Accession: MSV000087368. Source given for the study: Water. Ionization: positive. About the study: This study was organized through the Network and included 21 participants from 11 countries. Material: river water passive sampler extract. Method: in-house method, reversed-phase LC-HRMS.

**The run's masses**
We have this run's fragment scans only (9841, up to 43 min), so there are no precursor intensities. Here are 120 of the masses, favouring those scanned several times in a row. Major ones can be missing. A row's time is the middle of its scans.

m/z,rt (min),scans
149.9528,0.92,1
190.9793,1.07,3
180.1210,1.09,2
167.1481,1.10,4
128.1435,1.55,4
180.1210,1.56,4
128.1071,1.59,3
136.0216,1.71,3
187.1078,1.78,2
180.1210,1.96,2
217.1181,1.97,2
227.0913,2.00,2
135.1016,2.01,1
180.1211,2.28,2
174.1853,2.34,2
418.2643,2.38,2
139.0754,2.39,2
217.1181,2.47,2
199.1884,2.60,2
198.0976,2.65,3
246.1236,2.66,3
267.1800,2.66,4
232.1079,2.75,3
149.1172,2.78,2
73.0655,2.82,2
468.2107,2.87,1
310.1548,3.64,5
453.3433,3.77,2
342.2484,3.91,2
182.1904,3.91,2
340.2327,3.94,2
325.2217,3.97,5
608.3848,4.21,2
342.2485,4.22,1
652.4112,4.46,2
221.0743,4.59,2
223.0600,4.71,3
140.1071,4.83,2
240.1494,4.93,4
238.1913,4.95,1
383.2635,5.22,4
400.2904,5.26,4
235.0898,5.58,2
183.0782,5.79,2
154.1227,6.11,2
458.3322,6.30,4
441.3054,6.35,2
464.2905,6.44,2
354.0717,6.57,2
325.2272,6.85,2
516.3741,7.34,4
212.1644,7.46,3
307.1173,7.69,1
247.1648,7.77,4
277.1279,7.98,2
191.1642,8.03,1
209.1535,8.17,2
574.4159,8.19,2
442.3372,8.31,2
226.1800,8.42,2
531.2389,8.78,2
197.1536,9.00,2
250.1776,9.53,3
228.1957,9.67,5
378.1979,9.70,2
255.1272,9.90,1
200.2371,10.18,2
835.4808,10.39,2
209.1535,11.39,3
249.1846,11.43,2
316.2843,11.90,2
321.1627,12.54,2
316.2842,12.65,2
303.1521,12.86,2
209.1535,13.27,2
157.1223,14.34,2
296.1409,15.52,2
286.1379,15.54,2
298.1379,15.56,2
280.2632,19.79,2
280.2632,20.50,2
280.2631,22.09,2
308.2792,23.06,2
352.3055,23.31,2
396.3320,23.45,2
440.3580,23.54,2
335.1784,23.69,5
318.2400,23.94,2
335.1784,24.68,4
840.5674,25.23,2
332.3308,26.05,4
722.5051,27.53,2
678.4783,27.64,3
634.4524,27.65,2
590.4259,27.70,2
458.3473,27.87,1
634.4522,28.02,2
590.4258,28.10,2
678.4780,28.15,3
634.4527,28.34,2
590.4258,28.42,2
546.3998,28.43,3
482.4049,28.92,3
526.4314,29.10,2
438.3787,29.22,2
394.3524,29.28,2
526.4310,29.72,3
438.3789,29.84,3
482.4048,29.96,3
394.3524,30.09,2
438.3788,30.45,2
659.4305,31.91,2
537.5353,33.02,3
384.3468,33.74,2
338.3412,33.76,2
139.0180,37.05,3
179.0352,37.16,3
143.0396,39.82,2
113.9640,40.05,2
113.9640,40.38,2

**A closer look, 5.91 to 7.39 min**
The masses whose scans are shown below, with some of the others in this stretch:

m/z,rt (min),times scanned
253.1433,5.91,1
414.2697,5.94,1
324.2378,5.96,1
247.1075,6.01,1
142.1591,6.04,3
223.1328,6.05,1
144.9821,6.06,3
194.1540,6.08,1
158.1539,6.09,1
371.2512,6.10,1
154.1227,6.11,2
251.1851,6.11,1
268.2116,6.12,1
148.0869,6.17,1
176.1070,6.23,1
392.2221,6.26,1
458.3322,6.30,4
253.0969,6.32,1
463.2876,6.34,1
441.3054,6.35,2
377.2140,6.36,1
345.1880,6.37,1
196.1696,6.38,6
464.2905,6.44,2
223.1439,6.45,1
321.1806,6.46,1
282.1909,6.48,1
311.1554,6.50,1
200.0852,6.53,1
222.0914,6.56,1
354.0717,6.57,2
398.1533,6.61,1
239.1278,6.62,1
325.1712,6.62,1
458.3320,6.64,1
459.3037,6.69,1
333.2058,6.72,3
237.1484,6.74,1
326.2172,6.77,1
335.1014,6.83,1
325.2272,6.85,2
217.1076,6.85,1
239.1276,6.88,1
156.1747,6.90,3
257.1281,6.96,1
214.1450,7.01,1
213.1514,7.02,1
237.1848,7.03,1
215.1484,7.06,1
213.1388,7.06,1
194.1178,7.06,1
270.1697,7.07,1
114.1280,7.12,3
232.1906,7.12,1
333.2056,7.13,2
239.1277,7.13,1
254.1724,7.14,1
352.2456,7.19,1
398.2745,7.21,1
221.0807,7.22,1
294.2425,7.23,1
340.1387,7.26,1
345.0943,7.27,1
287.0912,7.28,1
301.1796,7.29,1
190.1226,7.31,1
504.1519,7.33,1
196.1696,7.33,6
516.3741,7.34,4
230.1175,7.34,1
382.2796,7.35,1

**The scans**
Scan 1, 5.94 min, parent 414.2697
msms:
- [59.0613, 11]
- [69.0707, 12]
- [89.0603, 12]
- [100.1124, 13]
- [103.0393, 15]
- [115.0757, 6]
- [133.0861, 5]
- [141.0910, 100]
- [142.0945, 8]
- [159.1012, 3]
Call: C18H40NO9+; most likely C18H36O9 as [M+NH4]+. No structure assigned. (p = 0.90).
Annotated peaks:
  m/z 69.0707 C5H9+
  m/z 89.0603 C4H9O2+
  m/z 103.0393 C4H7O3+
  m/z 115.0757 C6H11O2+
  m/z 133.0861 C6H13O3+
  m/z 141.0910 C8H13O2+

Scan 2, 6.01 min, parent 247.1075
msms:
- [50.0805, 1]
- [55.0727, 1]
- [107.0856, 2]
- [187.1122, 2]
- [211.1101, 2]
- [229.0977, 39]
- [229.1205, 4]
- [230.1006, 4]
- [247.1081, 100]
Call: C13H15N2O3+; most likely C13H14N2O3 as [M+H]+. No structure assigned. (p = 0.70).
Annotated peaks:
  m/z 107.0856 C8H11+
  m/z 229.0977 C13H13N2O2+ (loss of H2O)
  m/z 247.1081 C13H15N2O3+ precursor

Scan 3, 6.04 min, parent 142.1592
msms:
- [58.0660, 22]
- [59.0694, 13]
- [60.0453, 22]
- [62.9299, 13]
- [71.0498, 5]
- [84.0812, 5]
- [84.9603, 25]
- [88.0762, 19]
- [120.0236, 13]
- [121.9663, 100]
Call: Best ion formula, uncertain: C9H20N+. The call may need more than this one scan. Some main peaks are unassigned, so the spectrum may be mixed.

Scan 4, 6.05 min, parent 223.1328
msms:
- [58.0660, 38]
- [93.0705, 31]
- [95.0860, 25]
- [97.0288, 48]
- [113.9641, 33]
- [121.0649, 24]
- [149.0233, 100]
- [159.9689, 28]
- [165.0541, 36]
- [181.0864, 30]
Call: C13H19O3+; most likely C13H18O3 as [M+H]+. No structure assigned. (p = 0.85).
Annotated peaks:
  m/z 93.0705 C7H9+
  m/z 95.0860 C7H11+
  m/z 97.0288 C5H5O2+
  m/z 121.0649 C8H9O+
  m/z 165.0541 C9H9O3+ (loss of C4H10)
  m/z 181.0864 C10H13O3+ (loss of C3H6)

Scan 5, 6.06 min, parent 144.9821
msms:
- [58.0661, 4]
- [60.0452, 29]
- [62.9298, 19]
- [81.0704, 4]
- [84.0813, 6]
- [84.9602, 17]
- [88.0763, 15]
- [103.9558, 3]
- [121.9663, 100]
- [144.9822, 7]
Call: Probably not a sample metabolite as such: iron adduct ion, FeC3H7NO2+. (p = 0.97)

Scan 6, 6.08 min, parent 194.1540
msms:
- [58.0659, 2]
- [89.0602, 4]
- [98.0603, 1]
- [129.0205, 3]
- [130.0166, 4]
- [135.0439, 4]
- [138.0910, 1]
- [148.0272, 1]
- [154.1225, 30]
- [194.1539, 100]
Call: Formula candidates: C12H20NO+ 0.51. Top candidate: [M+H]+ of C12H19NO. If C12H20NO+: fragment formulas: 154.1225 C9H16NO+, 98.0603 C5H8NO+, 58.0659 C3H8N+. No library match.

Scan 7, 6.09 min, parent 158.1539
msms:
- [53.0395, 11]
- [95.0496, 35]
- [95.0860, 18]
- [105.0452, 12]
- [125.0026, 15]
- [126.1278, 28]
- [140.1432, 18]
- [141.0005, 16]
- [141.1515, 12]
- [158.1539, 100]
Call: Best ion formula, uncertain: C9H20NO+. (p = 0.59).
Annotated peaks:
  m/z 53.0395 C4H5+
  m/z 95.0860 C7H11+
  m/z 126.1278 C8H16N+ (loss of CH4O)
  m/z 140.1432 C9H18N+ (loss of H2O)
  m/z 158.1539 C9H20NO+ precursor

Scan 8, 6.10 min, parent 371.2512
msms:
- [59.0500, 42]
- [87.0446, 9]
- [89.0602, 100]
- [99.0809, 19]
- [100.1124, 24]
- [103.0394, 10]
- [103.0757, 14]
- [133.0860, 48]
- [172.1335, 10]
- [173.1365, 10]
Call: Low-mass fragments fit 172.1335 C9H18NO2+, 133.0860 C6H13O3+, 103.0757 C5H11O2+, 103.0394 C4H7O3+, 100.1124 C6H14N+, 99.0809 C6H11O+. No formula scored well. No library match.

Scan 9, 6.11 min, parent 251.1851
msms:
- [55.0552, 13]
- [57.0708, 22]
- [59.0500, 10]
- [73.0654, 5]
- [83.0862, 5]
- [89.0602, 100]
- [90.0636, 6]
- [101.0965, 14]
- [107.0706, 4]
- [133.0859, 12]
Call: [M+H]+ of C12H26O5, probably Tetraethyleneglycol monobutyl ether, CCCCOCCOCCOCCOCCO. (p = 0.79).
Structure candidates for C12H26O5 [M+H]+, most likely first:
  Tetraethyleneglycol monobutyl ether, CCCCOCCOCCOCCOCCO, p=0.79
  none of these, p=0.21
Annotated peaks:
  m/z 55.0552 C4H7+
  m/z 57.0708 C4H9+ from *CCCC
  m/z 59.0500 C3H7O+
  m/z 73.0654 C4H9O+ from *OCCCC
  m/z 83.0862 C6H11+
  m/z 89.0602 C4H9O2+ from *CCOCCO
  m/z 101.0965 C6H13O+ from *CCOCCCC
  m/z 107.0706 C4H11O3+ from *OCCOCCO
  m/z 133.0859 C6H13O3+ from *CCOCCOCCO

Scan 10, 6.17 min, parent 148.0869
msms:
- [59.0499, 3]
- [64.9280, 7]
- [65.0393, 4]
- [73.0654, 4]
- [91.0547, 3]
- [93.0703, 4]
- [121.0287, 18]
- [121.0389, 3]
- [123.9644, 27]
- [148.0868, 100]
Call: Best ion formula, uncertain: C8H10N3+. The call may need more than this one scan.

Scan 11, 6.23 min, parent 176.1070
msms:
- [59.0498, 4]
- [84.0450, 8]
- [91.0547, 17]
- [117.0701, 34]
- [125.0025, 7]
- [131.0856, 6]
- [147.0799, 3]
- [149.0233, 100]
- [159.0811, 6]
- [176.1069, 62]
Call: Best ion formula, uncertain: C11H14NO+.

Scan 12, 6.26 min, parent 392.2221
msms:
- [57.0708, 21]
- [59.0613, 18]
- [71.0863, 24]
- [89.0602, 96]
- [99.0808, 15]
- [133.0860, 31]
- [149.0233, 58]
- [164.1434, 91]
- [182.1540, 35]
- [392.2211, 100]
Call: [M]+ of C25H30NO3; a weak lead is Trospium, O=C(OC1CC2CCC(C1)[N+]21CCCC1)C(O)(c1ccccc1)c1ccccc1 or something close to it. (p = 0.69).
Structure candidates for C25H30NO3 [M]+, most likely first:
  Trospium, O=C(OC1CC2CCC(C1)[N+]21CCCC1)C(O)(c1ccccc1)c1ccccc1, p=0.25
  none of these, p=0.75
Annotated peaks:
  m/z 57.0708 C4H9+
  m/z 71.0863 C5H11+
  m/z 99.0808 C6H11O+
  m/z 149.0233 C8H5O3+
  m/z 164.1434 C11H18N+
  m/z 182.1540 C11H20NO+
  m/z 392.2211 C25H30NO3+ precursor

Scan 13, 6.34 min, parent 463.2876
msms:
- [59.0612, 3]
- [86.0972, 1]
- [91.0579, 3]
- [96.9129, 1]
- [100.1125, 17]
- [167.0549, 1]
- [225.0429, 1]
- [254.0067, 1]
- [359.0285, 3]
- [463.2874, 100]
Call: Ion formula C21H44NaO9+; adduct and structure open. Another ion of the same compound would help confirm this.

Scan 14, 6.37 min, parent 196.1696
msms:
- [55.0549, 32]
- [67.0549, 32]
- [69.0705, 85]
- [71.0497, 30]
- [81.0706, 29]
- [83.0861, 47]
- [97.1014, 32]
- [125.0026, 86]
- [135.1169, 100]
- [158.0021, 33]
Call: Best ion formula, uncertain: C12H22NO+. (p = 0.81).
Structure candidates for C12H23NO2 [M+H-H2O]+, most likely first:
  12-aminododec-8-enoic acid, NCCCC=CCCCCCCC(=O)O, p=0.10
  none of these, p=0.90
Annotated peaks:
  m/z 55.0549 C4H7+
  m/z 67.0549 C5H7+
  m/z 69.0705 C5H9+
  m/z 71.0497 C4H7O+
  m/z 81.0706 C6H9+
  m/z 83.0861 C6H11+
  m/z 97.1014 C7H13+ (loss of C5H9NO)
  m/z 135.1169 C10H15+ (loss of C2H7NO)

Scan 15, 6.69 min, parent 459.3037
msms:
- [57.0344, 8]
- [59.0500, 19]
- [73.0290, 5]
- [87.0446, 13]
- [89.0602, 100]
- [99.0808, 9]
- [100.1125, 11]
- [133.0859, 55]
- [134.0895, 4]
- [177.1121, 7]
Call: Low-mass fragments fit 133.0859 C6H13O3+, 100.1125 C6H14N+, 99.0808 C6H11O+, 89.0602 C4H9O2+. No formula scored well. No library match.

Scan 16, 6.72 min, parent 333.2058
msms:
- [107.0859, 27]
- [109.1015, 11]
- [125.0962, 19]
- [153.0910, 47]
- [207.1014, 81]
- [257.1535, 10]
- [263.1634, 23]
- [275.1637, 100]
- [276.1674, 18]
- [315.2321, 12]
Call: [M+H]+ of C20H28O4; a weak lead is Cannabichromanon, CCCCCc1cc(O)c2c(c1)OC(C)(C)C(CCC(C)=O)C2=O or something close to it. (p = 0.52). Class: Benzopyrans.
Structure candidates for C20H28O4 [M+H]+, most likely first:
  Cannabichromanon, CCCCCc1cc(O)c2c(c1)OC(C)(C)C(CCC(C)=O)C2=O, p=0.47
  none of these, p=0.53
Annotated peaks:
  m/z 107.0859 C8H11+
  m/z 109.1015 C8H13+
  m/z 125.0962 C8H13O+
  m/z 153.0910 C9H13O2+
  m/z 207.1014 C12H15O3+
  m/z 257.1535 C17H21O2+ (loss of C3H8O2)
  m/z 263.1634 C16H23O3+ (loss of C4H6O)
  m/z 275.1637 C17H23O3+ (loss of C3H6O)

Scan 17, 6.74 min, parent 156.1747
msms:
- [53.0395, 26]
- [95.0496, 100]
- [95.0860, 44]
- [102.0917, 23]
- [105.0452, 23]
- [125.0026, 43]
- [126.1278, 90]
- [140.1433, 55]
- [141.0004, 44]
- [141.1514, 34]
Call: Ion formula C10H22N+; adduct and structure open. Some main peaks are unassigned, so the spectrum may be mixed.

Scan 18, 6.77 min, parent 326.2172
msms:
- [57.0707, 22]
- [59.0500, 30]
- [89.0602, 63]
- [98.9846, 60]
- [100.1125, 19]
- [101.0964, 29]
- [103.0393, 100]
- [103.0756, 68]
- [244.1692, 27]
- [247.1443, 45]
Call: C14H32NO7+; most likely C14H28O7 as [M+NH4]+. No structure assigned. (p = 0.76).
Annotated peaks:
  m/z 57.0707 C4H9+
  m/z 59.0500 C3H7O+
  m/z 89.0602 C4H9O2+
  m/z 101.0964 C6H13O+
  m/z 103.0393 C4H7O3+
  m/z 103.0756 C5H11O2+

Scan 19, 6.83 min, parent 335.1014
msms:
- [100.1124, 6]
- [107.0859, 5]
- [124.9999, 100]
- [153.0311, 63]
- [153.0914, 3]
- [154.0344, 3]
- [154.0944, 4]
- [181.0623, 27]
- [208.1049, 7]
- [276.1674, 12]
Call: [M+H]+ of C10H24O8P2; best candidate, uncertain: 2-diethoxyphosphoryloxyethyl diethyl phosphate, CCOP(=O)(OCC)OCCOP(=O)(OCC)OCC. (p = 0.68).
Structure candidates for C10H24O8P2 [M+H]+, most likely first:
  2-diethoxyphosphoryloxyethyl diethyl phosphate, CCOP(=O)(OCC)OCCOP(=O)(OCC)OCC, p=0.68
  none of these, p=0.32
Annotated peaks:
  m/z 107.0859 C8H11+
  m/z 124.9999 C2H6O4P+
  m/z 153.0311 C4H10O4P+
  m/z 181.0623 C6H14O4P+

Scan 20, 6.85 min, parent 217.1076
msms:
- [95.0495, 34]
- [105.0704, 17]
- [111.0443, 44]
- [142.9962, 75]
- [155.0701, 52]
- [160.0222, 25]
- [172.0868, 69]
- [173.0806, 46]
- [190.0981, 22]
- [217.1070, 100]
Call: Best ion formula, uncertain: C10H17O5+. (p = 0.52).
Structure candidates for C10H16O5 [M+H]+, most likely first:
  Lactone G (AA-DEG), O=C1CCCCC(=O)OCCOCCO1, p=0.25
  none of these, p=0.75
Annotated peaks:
  m/z 95.0495 C6H7O+
  m/z 105.0704 C8H9+
  m/z 111.0443 C6H7O2+
  m/z 155.0701 C8H11O3+ (loss of C2H6O2)
  m/z 173.0806 C8H13O4+ (loss of C2H4O)
  m/z 217.1070 C10H17O5+ precursor

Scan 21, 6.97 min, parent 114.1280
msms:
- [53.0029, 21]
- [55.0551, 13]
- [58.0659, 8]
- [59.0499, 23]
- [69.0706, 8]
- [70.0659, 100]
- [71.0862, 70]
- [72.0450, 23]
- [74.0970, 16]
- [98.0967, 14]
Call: Best ion formula, uncertain: C7H16N+. (p = 0.67).
Annotated peaks:
  m/z 55.0551 C4H7+ (loss of C3H9N)
  m/z 58.0659 C3H8N+ (loss of C4H8)
  m/z 69.0706 C5H9+ (loss of C2H7N)
  m/z 70.0659 C4H8N+ (loss of C3H8)
  m/z 71.0862 C5H11+ (loss of C2H5N)
  m/z 74.0970 C4H12N+ (loss of C3H4)
  m/z 98.0967 C6H12N+ (loss of CH4)

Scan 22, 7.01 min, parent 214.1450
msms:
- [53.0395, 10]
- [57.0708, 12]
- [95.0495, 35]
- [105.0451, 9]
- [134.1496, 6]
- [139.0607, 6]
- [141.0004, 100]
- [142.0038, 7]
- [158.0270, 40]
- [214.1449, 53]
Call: Low-mass fragments fit 95.0495 C6H7O+. No formula scored well. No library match.

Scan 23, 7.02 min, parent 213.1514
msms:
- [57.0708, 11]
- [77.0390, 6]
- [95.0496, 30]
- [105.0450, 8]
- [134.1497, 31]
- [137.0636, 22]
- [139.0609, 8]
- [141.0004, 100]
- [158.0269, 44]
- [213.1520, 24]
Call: No formula scored well. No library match.

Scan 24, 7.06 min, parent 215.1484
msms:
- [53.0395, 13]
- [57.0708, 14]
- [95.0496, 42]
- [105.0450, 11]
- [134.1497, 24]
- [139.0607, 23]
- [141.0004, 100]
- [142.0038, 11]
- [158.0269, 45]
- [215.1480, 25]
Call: No formula scored well. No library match.

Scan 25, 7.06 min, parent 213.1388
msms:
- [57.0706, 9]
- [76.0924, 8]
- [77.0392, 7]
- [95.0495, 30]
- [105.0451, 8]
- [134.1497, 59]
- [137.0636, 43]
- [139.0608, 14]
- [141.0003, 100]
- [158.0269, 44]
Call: Low-mass fragments fit 105.0451 C6H5N2+. No formula scored well. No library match.

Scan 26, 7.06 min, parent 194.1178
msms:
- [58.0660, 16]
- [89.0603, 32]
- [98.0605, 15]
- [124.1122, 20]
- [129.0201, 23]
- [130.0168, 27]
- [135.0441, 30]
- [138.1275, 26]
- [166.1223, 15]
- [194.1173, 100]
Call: Best ion formula, uncertain: C11H16NO2+. (p = 0.71).
Annotated peaks:
  m/z 58.0660 C3H8N+
  m/z 98.0605 C5H8NO+ (loss of C6H8O)
  m/z 124.1122 C8H14N+ (loss of C3H2O2)
  m/z 135.0441 C8H7O2+ (loss of C3H9N)
  m/z 138.1275 C9H16N+ (loss of C2O2)
  m/z 166.1223 C10H16NO+ (loss of CO)
  m/z 194.1173 C11H16NO2+ precursor

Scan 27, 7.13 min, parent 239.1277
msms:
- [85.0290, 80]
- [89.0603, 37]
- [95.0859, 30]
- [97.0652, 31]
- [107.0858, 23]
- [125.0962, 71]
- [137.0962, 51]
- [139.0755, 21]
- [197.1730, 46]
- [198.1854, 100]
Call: C13H19O4+; most likely C13H18O4 as [M+H]+. No structure assigned. (p = 0.98).
Annotated peaks:
  m/z 85.0290 C4H5O2+
  m/z 89.0603 C4H9O2+
  m/z 95.0859 C7H11+
  m/z 97.0652 C6H9O+
  m/z 107.0858 C8H11+
  m/z 125.0962 C8H13O+
  m/z 137.0962 C9H13O+
  m/z 139.0755 C8H11O2+

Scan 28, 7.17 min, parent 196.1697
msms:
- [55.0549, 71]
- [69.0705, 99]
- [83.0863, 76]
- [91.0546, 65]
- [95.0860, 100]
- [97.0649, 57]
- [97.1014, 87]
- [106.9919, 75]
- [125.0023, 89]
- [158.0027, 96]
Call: Best ion formula, uncertain: C12H22NO+. (p = 0.85).
Annotated peaks:
  m/z 55.0549 C4H7+
  m/z 69.0705 C5H9+
  m/z 83.0863 C6H11+
  m/z 91.0546 C7H7+
  m/z 95.0860 C7H11+
  m/z 97.0649 C6H9O+ (loss of C6H13N)
  m/z 97.1014 C7H13+ (loss of C5H9NO)

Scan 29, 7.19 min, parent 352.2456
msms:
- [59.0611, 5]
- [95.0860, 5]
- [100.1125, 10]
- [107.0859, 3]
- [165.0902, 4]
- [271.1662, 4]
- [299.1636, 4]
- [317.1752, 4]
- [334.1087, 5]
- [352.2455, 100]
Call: Low-mass fragments fit 107.0859 C8H11+, 100.1125 C6H14N+, 95.0860 C7H11+. No formula scored well. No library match.

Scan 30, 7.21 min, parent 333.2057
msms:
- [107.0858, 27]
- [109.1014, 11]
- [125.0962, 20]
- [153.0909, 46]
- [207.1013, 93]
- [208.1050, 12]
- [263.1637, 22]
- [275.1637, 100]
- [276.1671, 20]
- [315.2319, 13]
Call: [M+H]+ of C20H28O4; a weak lead is Cannabichromanon, CCCCCc1cc(O)c2c(c1)OC(C)(C)C(CCC(C)=O)C2=O or something close to it. (p = 0.52). Class: Benzopyrans.
Structure candidates for C20H28O4 [M+H]+, most likely first:
  Cannabichromanon, CCCCCc1cc(O)c2c(c1)OC(C)(C)C(CCC(C)=O)C2=O, p=0.47
  none of these, p=0.53
Annotated peaks:
  m/z 107.0858 C8H11+
  m/z 109.1014 C8H13+
  m/z 125.0962 C8H13O+
  m/z 153.0909 C9H13O2+
  m/z 207.1013 C12H15O3+
  m/z 263.1637 C16H23O3+ (loss of C4H6O)
  m/z 275.1637 C17H23O3+ (loss of C3H6O)

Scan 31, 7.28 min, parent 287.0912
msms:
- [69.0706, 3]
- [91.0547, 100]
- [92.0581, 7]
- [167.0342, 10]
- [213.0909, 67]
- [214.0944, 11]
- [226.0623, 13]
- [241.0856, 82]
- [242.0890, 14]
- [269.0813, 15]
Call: C16H15O5+; most likely C16H14O5 as [M+H]+. No structure assigned. (p = 0.99).
Annotated peaks:
  m/z 91.0547 C7H7+
  m/z 167.0342 C8H7O4+
  m/z 213.0909 C14H13O2+ (loss of C2H2O3)
  m/z 226.0623 C14H10O3+•
  m/z 241.0856 C15H13O3+ (loss of CH2O2)
  m/z 269.0813 C16H13O4+ (loss of H2O)

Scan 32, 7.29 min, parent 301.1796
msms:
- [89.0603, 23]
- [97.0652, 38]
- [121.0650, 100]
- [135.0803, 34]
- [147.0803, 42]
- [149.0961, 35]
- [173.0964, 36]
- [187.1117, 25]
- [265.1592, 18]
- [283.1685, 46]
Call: C19H25O3+; most likely C19H24O3 as [M+H]+. No structure assigned. (p = 0.96). Class: Steroids and steroid derivatives.
Structure candidates for C19H24O3 [M+H]+, most likely first:
  CC12C=CC(=O)C=C1CCC1C2C(O)CC2(C)C(=O)CCC12, p=0.14
  CC12C=CC(=O)CC1=CC(O)C1C2CCC2(C)C(=O)CCC12, p=0.04
  CC12C=CC(=O)C=C1CCC1C2CC(O)C2(C)C(=O)CCC12, p=0.03
  14-Hydroxyandrosta-1,4-diene-3,17-dione, CC12C=CC(=O)C=C1CCC1C2CCC2(C)C(=O)CCC12O, p=0.03
  none of these, p=0.76
Annotated peaks:
  m/z 97.0652 C6H9O+
  m/z 121.0650 C8H9O+
  m/z 135.0803 C9H11O+
  m/z 147.0803 C10H11O+
  m/z 149.0961 C10H13O+
  m/z 173.0964 C12H13O+
  m/z 187.1117 C13H15O+
  m/z 265.1592 C19H21O+ (loss of 2 H2O)
  m/z 283.1685 C19H23O2+ (loss of H2O)

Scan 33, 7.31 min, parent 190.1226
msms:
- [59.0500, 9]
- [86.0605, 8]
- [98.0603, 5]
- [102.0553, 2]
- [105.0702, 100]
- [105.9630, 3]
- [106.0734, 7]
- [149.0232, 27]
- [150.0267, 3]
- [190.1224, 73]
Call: Ion formula C12H16NO+; adduct and structure open. (p = 0.99).
Annotated peaks:
  m/z 59.0500 C3H7O+
  m/z 86.0605 C4H8NO+
  m/z 98.0603 C5H8NO+ (loss of C7H8)
  m/z 105.0702 C8H9+ (loss of C4H7NO)
  m/z 190.1224 C12H16NO+ precursor

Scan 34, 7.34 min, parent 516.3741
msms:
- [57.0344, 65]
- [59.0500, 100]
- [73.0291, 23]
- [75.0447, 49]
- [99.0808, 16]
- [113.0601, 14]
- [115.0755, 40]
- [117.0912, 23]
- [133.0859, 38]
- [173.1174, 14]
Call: C24H54NO10+; most likely C24H50O10 as [M+NH4]+. No structure assigned. (p = 0.86).
Annotated peaks:
  m/z 57.0344 C3H5O+
  m/z 59.0500 C3H7O+
  m/z 73.0291 C3H5O2+
  m/z 75.0447 C3H7O2+
  m/z 99.0808 C6H11O+
  m/z 113.0601 C6H9O2+
  m/z 115.0755 C6H11O2+
  m/z 117.0912 C6H13O2+
  m/z 133.0859 C6H13O3+
  m/z 173.1174 C9H17O3+

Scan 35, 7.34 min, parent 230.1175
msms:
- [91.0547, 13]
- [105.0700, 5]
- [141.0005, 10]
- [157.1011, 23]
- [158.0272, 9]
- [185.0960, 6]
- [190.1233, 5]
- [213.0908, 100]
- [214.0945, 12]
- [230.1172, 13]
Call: Ion formula C14H16NO2+; adduct and structure open. (p = 0.99).
Annotated peaks:
  m/z 91.0547 C7H7+
  m/z 105.0700 C8H9+
  m/z 157.1011 C12H13+ (loss of C2H3NO2)
  m/z 185.0960 C13H13O+ (loss of CH3NO)
  m/z 213.0908 C14H13O2+ (loss of NH3)
  m/z 230.1172 C14H16NO2+ precursor

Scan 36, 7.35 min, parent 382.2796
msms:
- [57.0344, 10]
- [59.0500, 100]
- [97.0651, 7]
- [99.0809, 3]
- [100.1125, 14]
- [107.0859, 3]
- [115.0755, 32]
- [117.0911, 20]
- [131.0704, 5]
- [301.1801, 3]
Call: C18H40NO7+; most likely C18H36O7 as [M+NH4]+. No structure assigned. (p = 0.95). Class: Organooxygen compounds.
Annotated peaks:
  m/z 57.0344 C3H5O+
  m/z 59.0500 C3H7O+
  m/z 97.0651 C6H9O+
  m/z 115.0755 C6H11O2+
  m/z 117.0911 C6H13O2+
  m/z 131.0704 C6H11O3+

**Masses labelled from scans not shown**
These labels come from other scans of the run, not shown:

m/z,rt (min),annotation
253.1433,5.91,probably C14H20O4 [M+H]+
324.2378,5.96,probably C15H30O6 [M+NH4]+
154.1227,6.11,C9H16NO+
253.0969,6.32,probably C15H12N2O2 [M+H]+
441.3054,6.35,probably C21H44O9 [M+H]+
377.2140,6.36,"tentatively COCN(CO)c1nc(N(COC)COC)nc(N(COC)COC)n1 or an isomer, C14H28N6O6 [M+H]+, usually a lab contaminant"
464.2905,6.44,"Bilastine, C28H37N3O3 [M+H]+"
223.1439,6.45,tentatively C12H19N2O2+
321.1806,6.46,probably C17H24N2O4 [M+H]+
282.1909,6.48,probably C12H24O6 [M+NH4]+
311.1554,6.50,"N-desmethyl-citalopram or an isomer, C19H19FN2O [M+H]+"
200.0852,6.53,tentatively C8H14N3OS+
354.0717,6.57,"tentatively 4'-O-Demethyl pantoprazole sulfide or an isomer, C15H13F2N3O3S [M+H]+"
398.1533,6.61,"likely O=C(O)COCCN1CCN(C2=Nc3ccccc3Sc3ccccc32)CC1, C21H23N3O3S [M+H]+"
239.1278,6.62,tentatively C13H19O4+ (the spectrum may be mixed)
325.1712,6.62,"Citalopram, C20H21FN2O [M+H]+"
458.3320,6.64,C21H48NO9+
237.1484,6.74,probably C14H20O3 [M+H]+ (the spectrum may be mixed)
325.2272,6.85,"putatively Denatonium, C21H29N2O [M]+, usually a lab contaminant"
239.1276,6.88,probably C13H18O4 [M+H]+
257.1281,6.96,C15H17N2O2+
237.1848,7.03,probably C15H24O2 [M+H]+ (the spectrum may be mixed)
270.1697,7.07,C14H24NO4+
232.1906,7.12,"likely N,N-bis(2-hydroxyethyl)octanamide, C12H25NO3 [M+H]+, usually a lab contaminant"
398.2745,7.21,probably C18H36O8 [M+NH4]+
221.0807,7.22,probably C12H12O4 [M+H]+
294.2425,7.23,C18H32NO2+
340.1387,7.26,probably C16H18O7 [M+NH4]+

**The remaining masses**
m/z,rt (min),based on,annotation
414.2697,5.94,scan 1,probably C18H36O9 [M+NH4]+
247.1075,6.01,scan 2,probably C13H14N2O3 [M+H]+
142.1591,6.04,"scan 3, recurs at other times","tentatively C9H20N+ (the spectrum may be mixed) (perhaps background, or a peak's tail)"
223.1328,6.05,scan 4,probably C13H18O3 [M+H]+
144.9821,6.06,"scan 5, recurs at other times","probably an iron adduct ion (perhaps background, or a peak's tail)"
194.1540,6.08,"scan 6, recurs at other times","no label (perhaps background, or a peak's tail)"
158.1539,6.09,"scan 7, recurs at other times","tentatively C9H20NO+ (perhaps background, or a peak's tail)"
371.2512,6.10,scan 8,no label
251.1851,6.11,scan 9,"likely Tetraethyleneglycol monobutyl ether, C12H26O5 [M+H]+, usually a lab contaminant"
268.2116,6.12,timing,"probably [M+NH4]+ of the molecule that gives 251.1851 (likely Tetraethyleneglycol monobutyl ether), usually a lab contaminant"
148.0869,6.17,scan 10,tentatively C8H10N3+
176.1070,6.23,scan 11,tentatively C11H14NO+
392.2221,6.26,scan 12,"tentatively Trospium or an isomer, C25H30NO3 [M]+"
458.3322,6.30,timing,probably [M+NH4]+ of the molecule that gives 441.3054 (C21H44O9)
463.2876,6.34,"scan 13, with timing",probably [M+Na]+ of the molecule that gives 441.3054 (C21H44O9)
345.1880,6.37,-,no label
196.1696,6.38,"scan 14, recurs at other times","tentatively C12H22NO+ (perhaps background, or a peak's tail)"
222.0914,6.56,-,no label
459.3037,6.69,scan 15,no label
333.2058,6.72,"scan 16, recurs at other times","tentatively Cannabichromanon or an isomer, C20H28O4 [M+H]+ (perhaps background, or a peak's tail)"
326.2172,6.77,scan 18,probably C14H28O7 [M+NH4]+
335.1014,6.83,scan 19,"tentatively 2-diethoxyphosphoryloxyethyl diethyl phosphate, C10H24O8P2 [M+H]+, usually a lab contaminant"
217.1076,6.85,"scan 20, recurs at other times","tentatively C10H17O5+ (perhaps background, or a peak's tail)"
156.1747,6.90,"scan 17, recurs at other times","probably C10H22N+ (the spectrum may be mixed) (perhaps background, or a peak's tail)"
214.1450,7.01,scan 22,no label
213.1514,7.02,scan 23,no label
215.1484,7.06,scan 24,no label
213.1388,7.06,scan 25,no label
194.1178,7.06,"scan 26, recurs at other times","tentatively C11H16NO2+ (perhaps background, or a peak's tail)"
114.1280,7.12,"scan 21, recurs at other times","tentatively C7H16N+ (perhaps background, or a peak's tail)"
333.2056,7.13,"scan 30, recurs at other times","tentatively Cannabichromanon or an isomer, C20H28O4 [M+H]+ (perhaps background, or a peak's tail)"
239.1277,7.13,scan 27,probably C13H18O4 [M+H]+
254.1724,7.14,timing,"probably [M+Na]+ of the molecule that gives 232.1906 (likely N,N-bis(2-hydroxyethyl)octanamide), usually a lab contaminant"
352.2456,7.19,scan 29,no label
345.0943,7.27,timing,probably [M+Na]+ of the molecule that gives 340.1387 (C16H18O7)
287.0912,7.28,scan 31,probably C16H14O5 [M+H]+
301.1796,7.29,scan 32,probably C19H24O3 [M+H]+
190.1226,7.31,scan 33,C12H16NO+
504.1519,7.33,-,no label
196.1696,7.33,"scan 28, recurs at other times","tentatively C12H22NO+ (perhaps background, or a peak's tail)"
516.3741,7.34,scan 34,probably C24H50O10 [M+NH4]+
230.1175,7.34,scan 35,C14H16NO2+
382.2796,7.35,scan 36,probably C18H36O7 [M+NH4]+

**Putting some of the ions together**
- At 6.11 min, 2 masses probably come from one molecule, likely Tetraethyleneglycol monobutyl ether (C12H26O5), usually a lab contaminant: 251.1851 [M+H]+ and 268.2116 [M+NH4]+.
- At 6.35 min, 3 masses probably come from one molecule, C21H44O9: 441.3054 [M+H]+, 463.2876 [M+Na]+ and 458.3322 [M+NH4]+.
- At 7.12 min, 2 masses probably come from one molecule, likely N,N-bis(2-hydroxyethyl)octanamide (C12H25NO3), usually a lab contaminant: 232.1906 [M+H]+ and 254.1724 [M+Na]+.
- At 7.26 min, 2 masses probably come from one molecule, C16H18O7: 340.1387 [M+NH4]+ and 345.0943 [M+Na]+.